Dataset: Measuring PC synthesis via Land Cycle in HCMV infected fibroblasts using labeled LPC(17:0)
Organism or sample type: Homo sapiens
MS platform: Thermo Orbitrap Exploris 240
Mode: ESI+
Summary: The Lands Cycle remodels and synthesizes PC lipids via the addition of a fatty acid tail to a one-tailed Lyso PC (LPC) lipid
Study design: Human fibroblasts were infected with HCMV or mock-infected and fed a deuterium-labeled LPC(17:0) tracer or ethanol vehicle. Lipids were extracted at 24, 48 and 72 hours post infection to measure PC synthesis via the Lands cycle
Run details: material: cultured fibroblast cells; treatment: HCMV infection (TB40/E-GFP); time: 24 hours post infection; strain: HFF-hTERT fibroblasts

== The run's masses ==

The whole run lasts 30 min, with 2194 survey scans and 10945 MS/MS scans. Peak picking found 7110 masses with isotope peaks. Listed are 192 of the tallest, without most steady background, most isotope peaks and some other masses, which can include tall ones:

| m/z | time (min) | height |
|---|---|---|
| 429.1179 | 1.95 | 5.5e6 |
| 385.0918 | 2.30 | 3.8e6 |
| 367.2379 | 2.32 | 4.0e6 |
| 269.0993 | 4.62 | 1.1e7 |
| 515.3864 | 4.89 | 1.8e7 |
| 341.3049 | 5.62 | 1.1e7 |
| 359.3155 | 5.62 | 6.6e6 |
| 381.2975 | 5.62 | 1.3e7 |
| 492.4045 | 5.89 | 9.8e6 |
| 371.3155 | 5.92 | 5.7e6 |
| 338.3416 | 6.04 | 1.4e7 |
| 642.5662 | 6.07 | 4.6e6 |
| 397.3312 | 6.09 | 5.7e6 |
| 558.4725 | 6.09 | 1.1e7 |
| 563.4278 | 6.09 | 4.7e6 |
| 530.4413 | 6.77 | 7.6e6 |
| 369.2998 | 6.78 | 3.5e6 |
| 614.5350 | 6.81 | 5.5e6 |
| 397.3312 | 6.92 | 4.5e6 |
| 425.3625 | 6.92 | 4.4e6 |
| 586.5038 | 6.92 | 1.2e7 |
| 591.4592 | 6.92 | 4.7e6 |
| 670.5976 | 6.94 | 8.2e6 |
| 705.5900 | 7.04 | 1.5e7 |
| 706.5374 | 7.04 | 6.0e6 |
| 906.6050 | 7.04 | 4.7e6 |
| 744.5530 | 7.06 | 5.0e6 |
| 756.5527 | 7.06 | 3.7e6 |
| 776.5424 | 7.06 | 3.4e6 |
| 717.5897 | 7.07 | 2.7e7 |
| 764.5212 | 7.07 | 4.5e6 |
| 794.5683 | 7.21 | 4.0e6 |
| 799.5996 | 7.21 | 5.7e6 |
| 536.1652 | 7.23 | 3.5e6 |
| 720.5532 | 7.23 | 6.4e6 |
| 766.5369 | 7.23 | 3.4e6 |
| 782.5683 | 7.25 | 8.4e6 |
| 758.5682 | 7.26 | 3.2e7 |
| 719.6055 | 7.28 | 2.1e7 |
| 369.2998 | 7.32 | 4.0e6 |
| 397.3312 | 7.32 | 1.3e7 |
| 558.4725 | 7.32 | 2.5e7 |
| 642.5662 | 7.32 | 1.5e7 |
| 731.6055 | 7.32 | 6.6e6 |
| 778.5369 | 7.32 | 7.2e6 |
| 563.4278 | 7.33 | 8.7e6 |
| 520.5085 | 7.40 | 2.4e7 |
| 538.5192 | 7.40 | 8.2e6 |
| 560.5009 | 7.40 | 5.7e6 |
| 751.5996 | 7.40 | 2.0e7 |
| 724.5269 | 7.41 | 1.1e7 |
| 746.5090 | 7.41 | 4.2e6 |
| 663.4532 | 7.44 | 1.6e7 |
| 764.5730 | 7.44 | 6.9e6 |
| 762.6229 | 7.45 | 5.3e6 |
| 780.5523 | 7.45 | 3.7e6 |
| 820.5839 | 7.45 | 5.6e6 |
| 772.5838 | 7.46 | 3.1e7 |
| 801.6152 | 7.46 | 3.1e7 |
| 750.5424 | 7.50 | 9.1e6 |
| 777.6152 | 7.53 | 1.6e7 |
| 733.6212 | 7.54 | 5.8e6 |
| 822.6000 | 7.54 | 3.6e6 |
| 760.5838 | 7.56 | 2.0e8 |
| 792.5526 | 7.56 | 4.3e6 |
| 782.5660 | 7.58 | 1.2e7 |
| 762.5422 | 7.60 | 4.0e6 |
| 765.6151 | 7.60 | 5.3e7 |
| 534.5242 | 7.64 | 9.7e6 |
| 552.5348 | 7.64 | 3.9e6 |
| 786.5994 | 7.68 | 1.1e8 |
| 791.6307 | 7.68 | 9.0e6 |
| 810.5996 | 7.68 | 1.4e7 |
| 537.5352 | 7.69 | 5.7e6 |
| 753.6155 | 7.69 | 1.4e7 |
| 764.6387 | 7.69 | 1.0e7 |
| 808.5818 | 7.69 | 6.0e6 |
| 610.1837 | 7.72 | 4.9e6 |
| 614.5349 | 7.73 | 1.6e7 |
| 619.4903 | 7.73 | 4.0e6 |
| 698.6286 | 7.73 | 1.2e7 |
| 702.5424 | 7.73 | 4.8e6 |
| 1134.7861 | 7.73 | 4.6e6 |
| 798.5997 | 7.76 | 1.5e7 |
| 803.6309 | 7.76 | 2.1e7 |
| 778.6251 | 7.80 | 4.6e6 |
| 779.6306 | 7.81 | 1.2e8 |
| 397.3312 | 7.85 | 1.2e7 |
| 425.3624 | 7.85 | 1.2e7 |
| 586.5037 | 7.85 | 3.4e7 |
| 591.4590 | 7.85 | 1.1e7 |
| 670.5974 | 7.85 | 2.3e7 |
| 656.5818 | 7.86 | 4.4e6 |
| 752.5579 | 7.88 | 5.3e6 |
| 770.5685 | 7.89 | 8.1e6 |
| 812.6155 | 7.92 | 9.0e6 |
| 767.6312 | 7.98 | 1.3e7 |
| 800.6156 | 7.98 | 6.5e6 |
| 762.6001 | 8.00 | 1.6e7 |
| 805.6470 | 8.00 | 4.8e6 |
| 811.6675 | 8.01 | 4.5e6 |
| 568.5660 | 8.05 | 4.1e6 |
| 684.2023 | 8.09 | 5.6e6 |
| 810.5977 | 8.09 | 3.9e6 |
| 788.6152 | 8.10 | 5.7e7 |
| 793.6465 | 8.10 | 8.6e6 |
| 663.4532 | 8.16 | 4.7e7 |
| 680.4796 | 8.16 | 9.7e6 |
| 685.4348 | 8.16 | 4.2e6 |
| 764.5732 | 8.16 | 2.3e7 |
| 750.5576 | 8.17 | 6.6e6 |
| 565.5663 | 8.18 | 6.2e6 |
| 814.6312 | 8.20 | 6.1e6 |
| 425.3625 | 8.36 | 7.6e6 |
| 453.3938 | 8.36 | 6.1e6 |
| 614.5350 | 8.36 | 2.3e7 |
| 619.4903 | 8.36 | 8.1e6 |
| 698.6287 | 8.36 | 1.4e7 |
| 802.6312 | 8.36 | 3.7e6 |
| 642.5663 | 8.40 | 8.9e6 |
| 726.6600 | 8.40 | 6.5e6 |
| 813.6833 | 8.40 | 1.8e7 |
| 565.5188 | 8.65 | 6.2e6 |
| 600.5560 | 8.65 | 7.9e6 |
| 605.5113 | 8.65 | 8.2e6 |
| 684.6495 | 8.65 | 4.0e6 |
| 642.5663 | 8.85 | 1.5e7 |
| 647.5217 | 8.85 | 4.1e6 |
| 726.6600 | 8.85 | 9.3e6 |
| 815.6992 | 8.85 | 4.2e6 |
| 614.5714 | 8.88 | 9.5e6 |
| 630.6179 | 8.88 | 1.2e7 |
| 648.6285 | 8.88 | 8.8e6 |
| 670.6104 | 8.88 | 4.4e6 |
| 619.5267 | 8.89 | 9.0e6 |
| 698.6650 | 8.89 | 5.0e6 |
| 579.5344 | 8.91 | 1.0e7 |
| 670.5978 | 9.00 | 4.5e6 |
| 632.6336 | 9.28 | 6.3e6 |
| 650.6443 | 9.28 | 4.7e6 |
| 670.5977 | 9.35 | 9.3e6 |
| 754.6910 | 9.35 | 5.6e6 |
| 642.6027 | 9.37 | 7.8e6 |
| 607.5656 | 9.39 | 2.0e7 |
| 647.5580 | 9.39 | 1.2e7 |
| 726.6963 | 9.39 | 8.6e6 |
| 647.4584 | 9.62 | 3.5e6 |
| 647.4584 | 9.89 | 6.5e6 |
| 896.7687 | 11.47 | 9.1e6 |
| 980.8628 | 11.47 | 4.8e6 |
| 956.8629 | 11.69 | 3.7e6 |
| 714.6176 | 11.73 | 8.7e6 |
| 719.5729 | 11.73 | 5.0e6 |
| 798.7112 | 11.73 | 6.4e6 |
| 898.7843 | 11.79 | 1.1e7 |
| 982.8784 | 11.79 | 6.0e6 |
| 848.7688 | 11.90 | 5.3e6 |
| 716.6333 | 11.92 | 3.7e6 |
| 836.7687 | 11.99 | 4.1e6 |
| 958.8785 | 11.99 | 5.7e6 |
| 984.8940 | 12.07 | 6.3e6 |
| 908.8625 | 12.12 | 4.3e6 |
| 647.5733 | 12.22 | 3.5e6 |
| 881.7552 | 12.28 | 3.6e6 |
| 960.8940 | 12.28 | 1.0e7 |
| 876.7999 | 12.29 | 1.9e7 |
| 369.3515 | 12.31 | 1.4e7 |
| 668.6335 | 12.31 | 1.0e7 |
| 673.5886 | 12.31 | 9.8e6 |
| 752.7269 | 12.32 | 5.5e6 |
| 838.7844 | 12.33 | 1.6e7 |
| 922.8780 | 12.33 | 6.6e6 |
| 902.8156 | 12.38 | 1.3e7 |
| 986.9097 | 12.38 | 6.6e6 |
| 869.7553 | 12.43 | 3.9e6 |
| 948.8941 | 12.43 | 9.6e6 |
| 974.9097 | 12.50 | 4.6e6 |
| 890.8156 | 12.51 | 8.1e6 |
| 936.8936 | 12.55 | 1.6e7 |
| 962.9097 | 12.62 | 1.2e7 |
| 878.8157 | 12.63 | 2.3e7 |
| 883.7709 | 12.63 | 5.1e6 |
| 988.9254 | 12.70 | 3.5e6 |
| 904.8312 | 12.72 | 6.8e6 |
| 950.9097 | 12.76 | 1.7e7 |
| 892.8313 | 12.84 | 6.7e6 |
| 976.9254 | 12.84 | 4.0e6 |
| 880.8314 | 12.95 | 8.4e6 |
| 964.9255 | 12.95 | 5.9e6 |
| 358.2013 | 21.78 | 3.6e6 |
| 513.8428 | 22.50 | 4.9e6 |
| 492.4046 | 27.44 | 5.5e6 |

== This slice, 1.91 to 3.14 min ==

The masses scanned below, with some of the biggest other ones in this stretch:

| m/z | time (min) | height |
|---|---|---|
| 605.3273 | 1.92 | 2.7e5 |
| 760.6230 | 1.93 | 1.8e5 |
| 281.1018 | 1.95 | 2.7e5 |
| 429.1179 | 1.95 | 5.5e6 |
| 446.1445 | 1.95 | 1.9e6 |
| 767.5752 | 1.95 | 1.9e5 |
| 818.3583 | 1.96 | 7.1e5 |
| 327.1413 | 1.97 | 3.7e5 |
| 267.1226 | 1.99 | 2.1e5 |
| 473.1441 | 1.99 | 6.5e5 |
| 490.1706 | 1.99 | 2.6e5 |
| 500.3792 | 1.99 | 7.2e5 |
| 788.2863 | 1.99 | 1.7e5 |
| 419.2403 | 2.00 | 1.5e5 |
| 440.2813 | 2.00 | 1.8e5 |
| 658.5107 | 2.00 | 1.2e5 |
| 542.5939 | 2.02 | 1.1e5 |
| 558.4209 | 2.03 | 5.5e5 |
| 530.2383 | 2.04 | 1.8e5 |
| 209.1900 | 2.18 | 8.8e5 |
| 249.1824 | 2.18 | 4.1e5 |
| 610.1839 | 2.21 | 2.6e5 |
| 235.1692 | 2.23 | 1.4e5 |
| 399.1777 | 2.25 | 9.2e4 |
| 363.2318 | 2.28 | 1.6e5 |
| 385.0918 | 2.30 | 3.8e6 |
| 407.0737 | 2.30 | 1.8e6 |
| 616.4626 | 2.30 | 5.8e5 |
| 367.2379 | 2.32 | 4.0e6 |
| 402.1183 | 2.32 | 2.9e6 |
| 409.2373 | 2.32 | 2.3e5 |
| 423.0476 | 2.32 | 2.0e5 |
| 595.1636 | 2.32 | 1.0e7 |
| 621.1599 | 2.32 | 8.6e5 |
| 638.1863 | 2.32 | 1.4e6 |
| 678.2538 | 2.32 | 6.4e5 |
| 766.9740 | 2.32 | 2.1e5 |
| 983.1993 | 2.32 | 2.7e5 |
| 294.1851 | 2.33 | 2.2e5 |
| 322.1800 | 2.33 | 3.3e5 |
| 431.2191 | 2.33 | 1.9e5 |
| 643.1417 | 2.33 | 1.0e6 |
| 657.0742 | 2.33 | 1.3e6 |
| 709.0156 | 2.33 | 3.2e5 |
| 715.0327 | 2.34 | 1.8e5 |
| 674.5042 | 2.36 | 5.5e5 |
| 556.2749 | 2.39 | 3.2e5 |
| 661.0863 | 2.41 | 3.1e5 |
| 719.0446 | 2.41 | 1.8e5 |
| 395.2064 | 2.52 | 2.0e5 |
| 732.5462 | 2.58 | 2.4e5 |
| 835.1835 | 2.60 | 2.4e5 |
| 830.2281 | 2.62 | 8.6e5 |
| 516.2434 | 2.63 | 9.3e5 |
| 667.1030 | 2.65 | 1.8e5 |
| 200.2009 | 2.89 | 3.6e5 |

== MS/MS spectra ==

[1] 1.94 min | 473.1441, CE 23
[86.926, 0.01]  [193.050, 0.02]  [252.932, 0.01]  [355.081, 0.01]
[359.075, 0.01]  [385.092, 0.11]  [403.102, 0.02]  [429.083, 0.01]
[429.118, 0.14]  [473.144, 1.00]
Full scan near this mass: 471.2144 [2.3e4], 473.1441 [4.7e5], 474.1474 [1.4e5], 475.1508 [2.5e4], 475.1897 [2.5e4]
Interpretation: Tentatively O=C1OCCOCCOC(=O)c2cccc(c2)C(=O)OCCOCCOC(=O)c2cccc1c2 or a related isomer (C24H24O10, [M+H]+).
Peaks: 193.050 C10H9O4+ | 359.075 C18H15O8+ (loss of C6H10O2) | 385.092 C20H17O8+ (loss of C4H8O2) | 403.102 C20H19O9+ (loss of C4H6O) | 429.083 C21H17O10+ (loss of C3H8) | 429.118 C22H21O9+ (loss of C2H4O) | 473.144 C24H25O10+ precursor

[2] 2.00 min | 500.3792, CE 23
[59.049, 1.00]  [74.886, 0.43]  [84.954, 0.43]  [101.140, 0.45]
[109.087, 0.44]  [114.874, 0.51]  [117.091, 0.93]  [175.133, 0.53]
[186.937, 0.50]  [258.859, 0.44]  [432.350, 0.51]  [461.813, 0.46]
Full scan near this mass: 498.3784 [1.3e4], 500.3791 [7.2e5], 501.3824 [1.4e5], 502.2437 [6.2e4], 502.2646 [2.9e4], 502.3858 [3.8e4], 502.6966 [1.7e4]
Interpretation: Best ion formula, uncertain: C24H54NO9+. This scan alone may not settle the call.

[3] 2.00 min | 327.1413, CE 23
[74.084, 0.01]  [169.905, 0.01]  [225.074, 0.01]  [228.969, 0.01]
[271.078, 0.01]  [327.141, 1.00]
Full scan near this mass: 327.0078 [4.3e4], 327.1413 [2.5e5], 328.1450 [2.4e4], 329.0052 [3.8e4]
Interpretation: Likely formula C14H24O7 ([M+Na]+, ion C14H24NaO7+).
Chance of each structure for C14H24O7 [M+Na]+: 5-butoxy-3-butoxycarbonyl-3-hydroxy-5-oxopentanoic acid, CCCCOC(=O)CC(O)(CC(=O)O)C(=O)OCCCC, p=20% | 1,3-Dibutyl citrate, CCCCOC(=O)CC(O)(CC(=O)OCCCC)C(=O)O, p=8% | none of these, p=72%
Peaks: 225.074 C9H14NaO5+ (loss of C5H10O2) | 271.078 C10H16NaO7+ (loss of C4H8) | 327.141 C14H24NaO7+ precursor

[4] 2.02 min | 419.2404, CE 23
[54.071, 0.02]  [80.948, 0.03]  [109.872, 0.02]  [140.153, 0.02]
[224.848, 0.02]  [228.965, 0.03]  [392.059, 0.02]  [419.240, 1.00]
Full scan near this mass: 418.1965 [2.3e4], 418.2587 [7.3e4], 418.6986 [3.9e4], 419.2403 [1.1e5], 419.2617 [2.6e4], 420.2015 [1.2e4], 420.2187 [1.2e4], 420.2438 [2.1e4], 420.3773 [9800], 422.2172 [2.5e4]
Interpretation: Best ion formula, uncertain: C22H36NaO6+. Another ion of the same compound would help confirm this.

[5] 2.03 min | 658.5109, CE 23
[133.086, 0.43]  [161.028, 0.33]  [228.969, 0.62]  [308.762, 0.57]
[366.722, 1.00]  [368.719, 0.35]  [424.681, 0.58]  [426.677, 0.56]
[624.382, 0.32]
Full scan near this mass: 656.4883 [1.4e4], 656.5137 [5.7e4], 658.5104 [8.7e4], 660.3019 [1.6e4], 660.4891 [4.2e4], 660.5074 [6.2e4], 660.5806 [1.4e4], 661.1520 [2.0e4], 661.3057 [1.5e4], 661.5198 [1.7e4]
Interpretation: Reads as inorganic or metal-containing ion.

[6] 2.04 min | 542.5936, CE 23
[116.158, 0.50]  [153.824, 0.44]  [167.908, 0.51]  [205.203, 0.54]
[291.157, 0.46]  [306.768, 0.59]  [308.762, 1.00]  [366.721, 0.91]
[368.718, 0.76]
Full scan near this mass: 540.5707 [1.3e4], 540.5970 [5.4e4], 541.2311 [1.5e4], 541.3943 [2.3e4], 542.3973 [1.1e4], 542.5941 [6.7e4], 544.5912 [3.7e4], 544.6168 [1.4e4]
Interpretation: Reads as inorganic or metal-containing ion.

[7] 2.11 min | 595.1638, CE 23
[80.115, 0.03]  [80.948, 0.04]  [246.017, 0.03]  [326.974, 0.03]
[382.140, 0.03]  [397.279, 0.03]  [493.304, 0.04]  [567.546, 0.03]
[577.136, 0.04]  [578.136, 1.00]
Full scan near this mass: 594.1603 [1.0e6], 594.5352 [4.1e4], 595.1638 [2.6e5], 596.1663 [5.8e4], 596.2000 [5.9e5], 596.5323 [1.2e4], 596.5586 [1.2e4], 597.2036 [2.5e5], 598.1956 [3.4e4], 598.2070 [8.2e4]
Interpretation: Best ion formula, uncertain: C30H28NO12+. The selected precursor is its M+1 isotope peak.

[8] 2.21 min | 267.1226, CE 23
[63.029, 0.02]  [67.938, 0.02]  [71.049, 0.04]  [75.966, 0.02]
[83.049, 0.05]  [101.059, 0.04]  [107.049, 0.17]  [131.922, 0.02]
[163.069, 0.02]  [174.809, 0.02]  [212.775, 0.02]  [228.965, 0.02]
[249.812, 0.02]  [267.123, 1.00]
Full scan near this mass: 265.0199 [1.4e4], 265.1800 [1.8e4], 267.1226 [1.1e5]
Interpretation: Likely formula C14H18O5 ([M+H]+, ion C14H19O5+). This scan alone may not settle the call.
Chance of each structure for C14H18O5 [M+H]+: COC1CC(O)C2OC(c3ccccc3)OCC2O1, p=8% | Methyl 4,6-O-benzylidene-3-deoxy-a-glucopyranoside, COC1OC2COC(c3ccccc3)OC2CC1O, p=7% | CC1OC2COC(c3ccccc3)OC2C(O)C1O, p=5% | O=C(CCc1ccc(O)cc1)OCC1(CO)COC1 (in silico), p=4% | [5-(hydroxymethyl)-2-phenyl-1,3-dioxan-5-yl]methyl acetate, CC(=O)OCC1(CO)COC(c2ccccc2)OC1 (in silico), p=3% | none of these, p=73%
Peaks: 71.049 C4H7O+ (loss of C10H12O4) | 83.049 C5H7O+ (loss of C9H12O4) | 101.059 C5H9O2+ (loss of C9H10O3) | 107.049 C7H7O+ (loss of C7H12O4) | 267.123 C14H19O5+ precursor

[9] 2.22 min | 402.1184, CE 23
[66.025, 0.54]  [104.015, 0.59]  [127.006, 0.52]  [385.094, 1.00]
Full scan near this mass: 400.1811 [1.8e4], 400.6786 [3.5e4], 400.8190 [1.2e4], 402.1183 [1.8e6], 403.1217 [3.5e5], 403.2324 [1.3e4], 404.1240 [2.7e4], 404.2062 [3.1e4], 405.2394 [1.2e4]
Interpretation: Best ion formula, uncertain: C20H20NO8+. Another ion of the same compound would help confirm this.

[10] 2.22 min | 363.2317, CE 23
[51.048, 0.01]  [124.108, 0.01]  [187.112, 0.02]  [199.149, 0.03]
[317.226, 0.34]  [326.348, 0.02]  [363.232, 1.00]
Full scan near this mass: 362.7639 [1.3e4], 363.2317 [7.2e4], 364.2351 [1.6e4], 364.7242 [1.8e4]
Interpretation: Ion formula C25H31O2+; adduct and structure open.
Peaks: 187.112 C13H15O+ (loss of C12H16O) | 199.149 C15H19+ (loss of C10H12O2) | 317.226 C24H29+ (loss of CH2O2) | 363.232 C25H31O2+ precursor

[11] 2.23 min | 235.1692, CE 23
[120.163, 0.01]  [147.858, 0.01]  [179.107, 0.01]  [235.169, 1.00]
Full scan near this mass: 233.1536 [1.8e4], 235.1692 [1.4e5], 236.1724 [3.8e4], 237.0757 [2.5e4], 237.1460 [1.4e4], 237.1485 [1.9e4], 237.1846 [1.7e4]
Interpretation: Ion formula C15H23O2+; adduct and structure open.

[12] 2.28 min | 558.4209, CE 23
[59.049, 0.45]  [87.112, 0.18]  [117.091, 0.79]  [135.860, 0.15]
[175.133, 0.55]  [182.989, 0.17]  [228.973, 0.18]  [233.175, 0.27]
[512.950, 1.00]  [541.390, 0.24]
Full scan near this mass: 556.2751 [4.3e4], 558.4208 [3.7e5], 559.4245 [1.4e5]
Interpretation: Best ion formula, uncertain: C27H60NO10+. This scan alone may not settle the call.
Peaks: 59.049 C3H7O+ | 117.091 C6H13O2+ | 175.133 C9H19O3+ | 233.175 C12H25O4+

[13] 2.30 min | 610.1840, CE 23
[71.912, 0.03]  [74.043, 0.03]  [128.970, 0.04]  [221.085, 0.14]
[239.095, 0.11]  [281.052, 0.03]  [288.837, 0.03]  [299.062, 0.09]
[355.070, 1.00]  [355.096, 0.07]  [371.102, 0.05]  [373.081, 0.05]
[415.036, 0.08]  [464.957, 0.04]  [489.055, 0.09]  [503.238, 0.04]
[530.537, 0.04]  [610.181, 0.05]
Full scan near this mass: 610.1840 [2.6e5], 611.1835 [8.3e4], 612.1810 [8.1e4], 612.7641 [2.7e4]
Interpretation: Reads as siloxane background ion.

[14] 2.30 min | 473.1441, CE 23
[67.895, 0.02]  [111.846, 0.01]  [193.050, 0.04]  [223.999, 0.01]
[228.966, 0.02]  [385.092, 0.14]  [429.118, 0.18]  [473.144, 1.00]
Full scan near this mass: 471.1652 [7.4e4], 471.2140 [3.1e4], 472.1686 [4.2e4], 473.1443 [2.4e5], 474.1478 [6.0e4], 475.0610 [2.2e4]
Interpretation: Tentatively O=C1OCCOCCOC(=O)c2cccc(c2)C(=O)OCCOCCOC(=O)c2cccc1c2 or a related isomer (C24H24O10, [M+H]+).
Peaks: 193.050 C10H9O4+ | 385.092 C20H17O8+ (loss of C4H8O2) | 429.118 C22H21O9+ (loss of C2H4O) | 473.144 C24H25O10+ precursor

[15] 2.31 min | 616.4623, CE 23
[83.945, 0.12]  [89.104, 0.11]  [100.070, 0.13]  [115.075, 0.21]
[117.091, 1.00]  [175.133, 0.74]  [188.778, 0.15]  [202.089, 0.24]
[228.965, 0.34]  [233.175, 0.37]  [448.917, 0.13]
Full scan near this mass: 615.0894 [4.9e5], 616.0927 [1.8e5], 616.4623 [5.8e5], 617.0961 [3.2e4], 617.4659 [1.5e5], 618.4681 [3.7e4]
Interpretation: Likely PPG (10), CC(O)COC(C)COC(C)COC(C)COC(C)COC(C)COC(C)COC(C)COC(C)COC(C)CO or a close isomer (C30H62O11, [M+NH4]+). Likely class: Organooxygen compounds.
Chance of each structure for C30H62O11 [M+NH4]+: PPG (10), CC(O)COC(C)COC(C)COC(C)COC(C)COC(C)COC(C)COC(C)COC(C)COC(C)CO, p=45% | CC(O)COC(C)COC(C)COC(C)COC(C)COCC(C)OCC(C)OCC(C)OCC(C)OCC(C)O, p=10% | none of these, p=45%
Peaks: 115.075 C6H11O2+ | 117.091 C6H13O2+ | 175.133 C9H19O3+ | 233.175 C12H25O4+

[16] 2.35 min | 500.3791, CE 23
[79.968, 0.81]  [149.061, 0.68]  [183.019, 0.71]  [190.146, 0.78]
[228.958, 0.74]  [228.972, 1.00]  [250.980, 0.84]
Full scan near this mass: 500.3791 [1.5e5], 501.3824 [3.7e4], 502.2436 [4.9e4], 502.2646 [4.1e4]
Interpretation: Best ion formula, uncertain: C24H54NO9+. This scan alone may not settle the call.

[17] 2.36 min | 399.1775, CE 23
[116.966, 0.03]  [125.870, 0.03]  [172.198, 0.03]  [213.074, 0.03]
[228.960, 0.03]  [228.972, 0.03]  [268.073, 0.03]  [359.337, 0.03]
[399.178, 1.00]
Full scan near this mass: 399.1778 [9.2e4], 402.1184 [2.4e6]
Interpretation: Best ion formula, uncertain: C21H28NaO6+. This scan alone may not settle the call.

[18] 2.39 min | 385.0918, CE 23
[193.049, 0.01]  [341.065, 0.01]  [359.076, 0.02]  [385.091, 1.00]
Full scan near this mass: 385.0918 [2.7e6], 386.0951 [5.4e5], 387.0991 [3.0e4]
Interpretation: [M+H]+ of C20H16O8; best candidate, uncertain: O=C1OCCOC(=O)c2ccc(cc2)C(=O)OCCOC(=O)c2ccc1cc2.
Chance of each structure for C20H16O8 [M+H]+: O=C1OCCOC(=O)c2ccc(cc2)C(=O)OCCOC(=O)c2ccc1cc2, p=63% | O=C1OCCOC(=O)c2cccc(c2)C(=O)OCCOC(=O)c2cccc1c2, p=5% | none of these, p=32%
Peaks: 193.049 C10H9O4+ (loss of C10H8O4) | 341.065 C18H13O7+ (loss of C2H4O) | 359.076 C18H15O8+ (loss of C2H2) | 385.091 C20H17O8+ precursor

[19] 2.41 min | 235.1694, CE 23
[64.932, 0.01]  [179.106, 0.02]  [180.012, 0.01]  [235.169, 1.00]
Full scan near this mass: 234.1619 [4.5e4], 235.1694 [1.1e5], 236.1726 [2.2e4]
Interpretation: Best ion formula, uncertain: C15H23O2+.

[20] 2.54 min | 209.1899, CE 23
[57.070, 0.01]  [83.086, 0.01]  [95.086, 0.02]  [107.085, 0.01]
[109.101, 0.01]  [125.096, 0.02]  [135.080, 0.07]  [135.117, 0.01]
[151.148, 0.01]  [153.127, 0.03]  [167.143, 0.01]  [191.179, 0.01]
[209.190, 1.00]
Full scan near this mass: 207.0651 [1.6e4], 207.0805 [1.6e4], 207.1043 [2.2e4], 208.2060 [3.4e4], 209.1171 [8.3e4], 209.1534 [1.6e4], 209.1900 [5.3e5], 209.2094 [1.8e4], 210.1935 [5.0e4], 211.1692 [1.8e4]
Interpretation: Ion formula C14H25O+; adduct and structure open.
Peaks: 57.070 C4H9+ (loss of C10H16O) | 83.086 C6H11+ (loss of C8H14O) | 95.086 C7H11+ (loss of C7H14O) | 107.085 C8H11+ (loss of C6H14O) | 109.101 C8H13+ (loss of C6H12O) | 125.096 C8H13O+ (loss of C6H12) | 135.117 C10H15+ (loss of C4H10O) | 151.148 C11H19+ (loss of C3H6O) | 153.127 C10H17O+ (loss of C4H8) | 167.143 C11H19O+ (loss of C3H6) | 191.179 C14H23+ (loss of H2O) | 209.190 C14H25O+ precursor

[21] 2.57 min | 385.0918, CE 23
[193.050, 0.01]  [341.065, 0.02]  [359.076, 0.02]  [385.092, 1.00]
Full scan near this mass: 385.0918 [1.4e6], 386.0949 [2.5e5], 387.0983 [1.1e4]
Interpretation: [M+H]+ of C20H16O8; best candidate, uncertain: O=C1OCCOC(=O)c2ccc(cc2)C(=O)OCCOC(=O)c2ccc1cc2.
Chance of each structure for C20H16O8 [M+H]+: O=C1OCCOC(=O)c2ccc(cc2)C(=O)OCCOC(=O)c2ccc1cc2, p=63% | O=C1OCCOC(=O)c2cccc(c2)C(=O)OCCOC(=O)c2cccc1c2, p=5% | none of these, p=32%
Peaks: 193.050 C10H9O4+ (loss of C10H8O4) | 341.065 C18H13O7+ (loss of C2H4O) | 359.076 C18H15O8+ (loss of C2H2) | 385.092 C20H17O8+ precursor

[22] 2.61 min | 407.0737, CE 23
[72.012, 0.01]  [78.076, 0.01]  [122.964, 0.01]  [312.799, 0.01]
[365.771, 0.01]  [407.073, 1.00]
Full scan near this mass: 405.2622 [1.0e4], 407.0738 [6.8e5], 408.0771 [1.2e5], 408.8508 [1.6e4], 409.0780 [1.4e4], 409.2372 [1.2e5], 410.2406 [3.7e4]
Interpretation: This mass peaks at the same time as that of scan 18, and together they fit one molecule, C20H16O8, as [M+H]+ there and [M+Na]+ here. That would make the ion C20H16NaO8+.

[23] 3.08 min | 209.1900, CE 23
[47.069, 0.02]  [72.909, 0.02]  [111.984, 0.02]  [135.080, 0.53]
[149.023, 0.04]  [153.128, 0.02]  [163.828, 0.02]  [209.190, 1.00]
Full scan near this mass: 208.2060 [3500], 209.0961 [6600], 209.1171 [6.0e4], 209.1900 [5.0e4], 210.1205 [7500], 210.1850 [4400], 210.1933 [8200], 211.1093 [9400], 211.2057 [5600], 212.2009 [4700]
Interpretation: Ion formula C14H25O+; adduct and structure open. This scan alone may not settle the call. The spectrum may be mixed.

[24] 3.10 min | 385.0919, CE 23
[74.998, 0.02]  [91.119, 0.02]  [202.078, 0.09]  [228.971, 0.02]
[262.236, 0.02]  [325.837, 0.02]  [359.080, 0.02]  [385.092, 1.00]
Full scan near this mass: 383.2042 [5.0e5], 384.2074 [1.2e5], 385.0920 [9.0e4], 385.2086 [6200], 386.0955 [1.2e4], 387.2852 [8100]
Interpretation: Best ion formula, uncertain: C20H17O8+. This scan alone may not settle the call.

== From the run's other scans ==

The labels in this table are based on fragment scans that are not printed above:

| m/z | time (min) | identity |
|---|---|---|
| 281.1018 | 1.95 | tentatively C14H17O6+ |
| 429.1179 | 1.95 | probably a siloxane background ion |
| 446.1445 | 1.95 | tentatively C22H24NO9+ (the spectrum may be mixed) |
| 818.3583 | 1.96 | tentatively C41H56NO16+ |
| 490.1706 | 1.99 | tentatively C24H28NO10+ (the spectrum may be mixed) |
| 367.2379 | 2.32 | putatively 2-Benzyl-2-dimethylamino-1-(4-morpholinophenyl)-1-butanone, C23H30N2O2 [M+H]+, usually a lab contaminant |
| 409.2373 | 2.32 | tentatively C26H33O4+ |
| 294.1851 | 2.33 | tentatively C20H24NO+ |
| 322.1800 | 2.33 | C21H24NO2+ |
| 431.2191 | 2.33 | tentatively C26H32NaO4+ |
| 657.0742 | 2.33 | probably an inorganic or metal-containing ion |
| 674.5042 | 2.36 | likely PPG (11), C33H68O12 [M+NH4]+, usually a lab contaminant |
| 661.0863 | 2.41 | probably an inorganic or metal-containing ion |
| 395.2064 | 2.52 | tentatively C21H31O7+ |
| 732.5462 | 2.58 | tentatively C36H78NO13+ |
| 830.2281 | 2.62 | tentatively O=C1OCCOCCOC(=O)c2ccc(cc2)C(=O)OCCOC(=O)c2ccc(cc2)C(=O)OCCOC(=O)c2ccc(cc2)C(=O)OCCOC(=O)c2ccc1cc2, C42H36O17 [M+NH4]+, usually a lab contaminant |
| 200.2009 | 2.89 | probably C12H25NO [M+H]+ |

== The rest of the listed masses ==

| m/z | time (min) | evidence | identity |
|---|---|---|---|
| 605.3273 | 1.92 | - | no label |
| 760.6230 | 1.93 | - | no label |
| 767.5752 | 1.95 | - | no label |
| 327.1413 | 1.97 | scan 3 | probably C14H24O7 [M+Na]+ |
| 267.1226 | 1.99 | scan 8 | probably C14H18O5 [M+H]+ |
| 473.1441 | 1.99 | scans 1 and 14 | tentatively O=C1OCCOCCOC(=O)c2cccc(c2)C(=O)OCCOCCOC(=O)c2cccc1c2 or an isomer, C24H24O10 [M+H]+, usually a lab contaminant |
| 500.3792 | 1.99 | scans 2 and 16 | tentatively C24H54NO9+ |
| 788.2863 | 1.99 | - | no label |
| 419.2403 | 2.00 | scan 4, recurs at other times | tentatively C22H36NaO6+ (perhaps background, or a peak's tail) |
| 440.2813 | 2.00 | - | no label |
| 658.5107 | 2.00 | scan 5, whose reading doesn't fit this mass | no label |
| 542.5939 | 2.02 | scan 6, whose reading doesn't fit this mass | no label |
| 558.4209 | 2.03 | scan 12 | tentatively C27H60NO10+ |
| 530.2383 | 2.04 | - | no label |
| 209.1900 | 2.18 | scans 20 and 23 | C14H25O+ |
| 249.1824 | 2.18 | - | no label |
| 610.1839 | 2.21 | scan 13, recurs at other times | probably a siloxane background ion (perhaps background, or a peak's tail) |
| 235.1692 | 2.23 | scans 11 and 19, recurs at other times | probably C15H23O2+ (perhaps background, or a peak's tail) |
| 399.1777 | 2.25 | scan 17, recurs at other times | tentatively C21H28NaO6+ (perhaps background, or a peak's tail) |
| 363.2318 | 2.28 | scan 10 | C25H31O2+ |
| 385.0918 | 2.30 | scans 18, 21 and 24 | tentatively O=C1OCCOC(=O)c2ccc(cc2)C(=O)OCCOC(=O)c2ccc1cc2, C20H16O8 [M+H]+, usually a lab contaminant |
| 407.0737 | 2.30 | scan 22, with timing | probably [M+Na]+ of the molecule that gives 385.0918 (C20H16O8), usually a lab contaminant |
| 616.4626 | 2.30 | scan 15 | likely PPG (10) or an isomer, C30H62O11 [M+NH4]+, usually a lab contaminant |
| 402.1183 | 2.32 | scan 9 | tentatively C20H20NO8+ |
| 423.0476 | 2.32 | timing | probably [M+K]+ of the molecule that gives 385.0918 (C20H16O8), usually a lab contaminant |
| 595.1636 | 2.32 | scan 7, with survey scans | probably an isotope peak of 594.1602 |
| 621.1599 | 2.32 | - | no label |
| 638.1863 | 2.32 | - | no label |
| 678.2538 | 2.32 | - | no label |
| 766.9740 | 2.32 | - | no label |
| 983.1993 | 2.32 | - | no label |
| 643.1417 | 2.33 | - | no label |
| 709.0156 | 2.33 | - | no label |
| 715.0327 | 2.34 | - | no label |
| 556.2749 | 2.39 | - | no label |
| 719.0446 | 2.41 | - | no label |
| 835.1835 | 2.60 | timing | probably [M+Na]+ of the molecule that gives 830.2281 (C42H36O17), usually a lab contaminant |
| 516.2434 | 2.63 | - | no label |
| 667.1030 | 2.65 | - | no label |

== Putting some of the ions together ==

- At 2.30 min, 3 masses probably come from one molecule, tentatively O=C1OCCOC(=O)c2ccc(cc2)C(=O)OCCOC(=O)c2ccc1cc2 (C20H16O8), usually a lab contaminant: 385.0918 [M+H]+, 407.0737 [M+Na]+ and 423.0476 [M+K]+.
- At 2.62 min, 2 masses probably come from one molecule, tentatively O=C1OCCOCCOC(=O)c2ccc(cc2)C(=O)OCCOC(=O)c2ccc(cc2)C(=O)OCCOC(=O)c2ccc(cc2)C(=O)OCCOC(=O)c2ccc1cc2 (C42H36O17), usually a lab contaminant: 830.2281 [M+NH4]+ and 835.1835 [M+Na]+.